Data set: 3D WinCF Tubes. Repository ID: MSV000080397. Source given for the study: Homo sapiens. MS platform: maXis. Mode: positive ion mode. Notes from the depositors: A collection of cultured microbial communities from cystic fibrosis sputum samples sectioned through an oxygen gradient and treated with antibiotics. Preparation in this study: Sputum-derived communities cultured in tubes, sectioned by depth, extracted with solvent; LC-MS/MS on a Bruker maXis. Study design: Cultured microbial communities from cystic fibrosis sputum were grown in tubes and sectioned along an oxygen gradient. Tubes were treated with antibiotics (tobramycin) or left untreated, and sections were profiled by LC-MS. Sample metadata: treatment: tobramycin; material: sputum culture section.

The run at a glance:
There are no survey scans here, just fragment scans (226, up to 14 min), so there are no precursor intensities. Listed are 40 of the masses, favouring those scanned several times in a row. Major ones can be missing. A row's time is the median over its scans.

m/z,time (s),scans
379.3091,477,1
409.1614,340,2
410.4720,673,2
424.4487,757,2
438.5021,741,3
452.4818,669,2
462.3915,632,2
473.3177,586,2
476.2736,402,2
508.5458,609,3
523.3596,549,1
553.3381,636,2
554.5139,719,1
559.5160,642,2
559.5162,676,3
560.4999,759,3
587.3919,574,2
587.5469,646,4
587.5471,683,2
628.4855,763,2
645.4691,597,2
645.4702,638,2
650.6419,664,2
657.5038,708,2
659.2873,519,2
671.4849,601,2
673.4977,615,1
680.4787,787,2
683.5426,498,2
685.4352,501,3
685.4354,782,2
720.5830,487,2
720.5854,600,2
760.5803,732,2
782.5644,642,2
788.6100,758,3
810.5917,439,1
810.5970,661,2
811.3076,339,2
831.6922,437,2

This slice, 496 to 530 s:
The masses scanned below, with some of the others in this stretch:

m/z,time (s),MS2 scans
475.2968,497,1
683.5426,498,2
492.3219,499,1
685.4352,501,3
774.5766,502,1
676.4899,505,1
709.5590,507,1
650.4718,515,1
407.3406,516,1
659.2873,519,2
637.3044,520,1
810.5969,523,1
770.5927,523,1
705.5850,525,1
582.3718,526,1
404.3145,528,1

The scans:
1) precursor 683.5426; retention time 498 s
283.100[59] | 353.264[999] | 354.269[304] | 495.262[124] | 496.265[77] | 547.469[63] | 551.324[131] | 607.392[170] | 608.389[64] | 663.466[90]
Ion formula C38H76NaO8+; adduct and structure open. A better scan would help confirm this. (p = 0.93).
Peak assignments: 353.264 C19H38NaO4+

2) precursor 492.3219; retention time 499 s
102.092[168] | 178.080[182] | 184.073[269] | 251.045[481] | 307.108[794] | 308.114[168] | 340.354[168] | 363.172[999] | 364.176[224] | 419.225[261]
Ion formula probably C28H47NO4P+. Another ion of the same compound would help confirm this. (p = 0.70).
Peak assignments: 251.045 C12H12O4P+; 307.108 C16H20O4P+; 363.172 C20H28O4P+

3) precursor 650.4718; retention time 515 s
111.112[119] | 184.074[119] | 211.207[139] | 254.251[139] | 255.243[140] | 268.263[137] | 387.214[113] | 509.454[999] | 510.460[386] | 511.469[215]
Ion formula probably C34H69NO8P+. (p = 0.85).
Peak assignments: 211.207 C14H27O+; 268.263 C17H34NO+; 387.214 C16H36O8P+; 509.454 C32H61O4+; 511.469 C32H63O4+

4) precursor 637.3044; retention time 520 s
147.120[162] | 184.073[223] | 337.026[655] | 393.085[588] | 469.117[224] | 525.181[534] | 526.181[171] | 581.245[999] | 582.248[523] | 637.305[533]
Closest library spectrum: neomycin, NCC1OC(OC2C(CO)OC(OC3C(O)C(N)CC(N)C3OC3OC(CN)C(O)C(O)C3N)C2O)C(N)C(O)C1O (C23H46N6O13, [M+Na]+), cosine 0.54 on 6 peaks; too weak to name it. Candidate ion formulas, none certain: C29H49O15+ 0.26.

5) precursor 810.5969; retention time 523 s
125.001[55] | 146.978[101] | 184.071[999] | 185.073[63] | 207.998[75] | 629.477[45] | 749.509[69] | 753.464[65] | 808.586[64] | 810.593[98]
C46H85NO8P+; most likely C46H84NO8P as [M+H]+. No structure assigned. (p = 0.86) Class: Glycerophospholipids.

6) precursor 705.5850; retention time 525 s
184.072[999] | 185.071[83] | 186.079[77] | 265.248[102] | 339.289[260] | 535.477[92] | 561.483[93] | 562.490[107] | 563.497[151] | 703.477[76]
Ion formula probably C39H82N2O6P+. (p = 0.58)

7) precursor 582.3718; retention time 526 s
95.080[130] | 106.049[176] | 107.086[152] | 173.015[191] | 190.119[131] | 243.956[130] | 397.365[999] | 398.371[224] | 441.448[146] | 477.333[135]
Ion formula probably C28H57NO9P+. A better scan would help confirm this. (p = 0.76).
Peak assignments: 106.049 C3H8NO3+; 107.086 C8H11+; 397.365 C25H49O3+; 477.333 C25H50O6P+

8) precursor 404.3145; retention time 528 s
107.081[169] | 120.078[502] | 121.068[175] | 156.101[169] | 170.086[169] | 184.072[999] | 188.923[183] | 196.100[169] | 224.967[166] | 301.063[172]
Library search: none. Formula: undetermined. By mass alone: 107.081 C3H11N2O2+.

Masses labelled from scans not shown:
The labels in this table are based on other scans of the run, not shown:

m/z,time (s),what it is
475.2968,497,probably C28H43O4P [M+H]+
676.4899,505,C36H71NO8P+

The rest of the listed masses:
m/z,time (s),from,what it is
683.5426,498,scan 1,probably C38H76NaO8+
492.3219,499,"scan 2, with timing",probably [M+NH4]+ of the molecule that gives 475.2968 (C28H43O4P)
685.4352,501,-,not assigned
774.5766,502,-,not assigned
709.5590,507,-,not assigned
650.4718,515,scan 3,tentatively C34H69NO8P+
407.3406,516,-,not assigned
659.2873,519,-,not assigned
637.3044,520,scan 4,not assigned
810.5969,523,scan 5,probably C46H84NO8P [M+H]+
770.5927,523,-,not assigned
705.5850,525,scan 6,tentatively C39H82N2O6P+
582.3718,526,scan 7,tentatively C28H57NO9P+
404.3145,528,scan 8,not assigned

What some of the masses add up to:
- At 497 s, 2 masses probably come from one molecule, C28H43O4P: 475.2968 [M+H]+ and 492.3219 [M+NH4]+.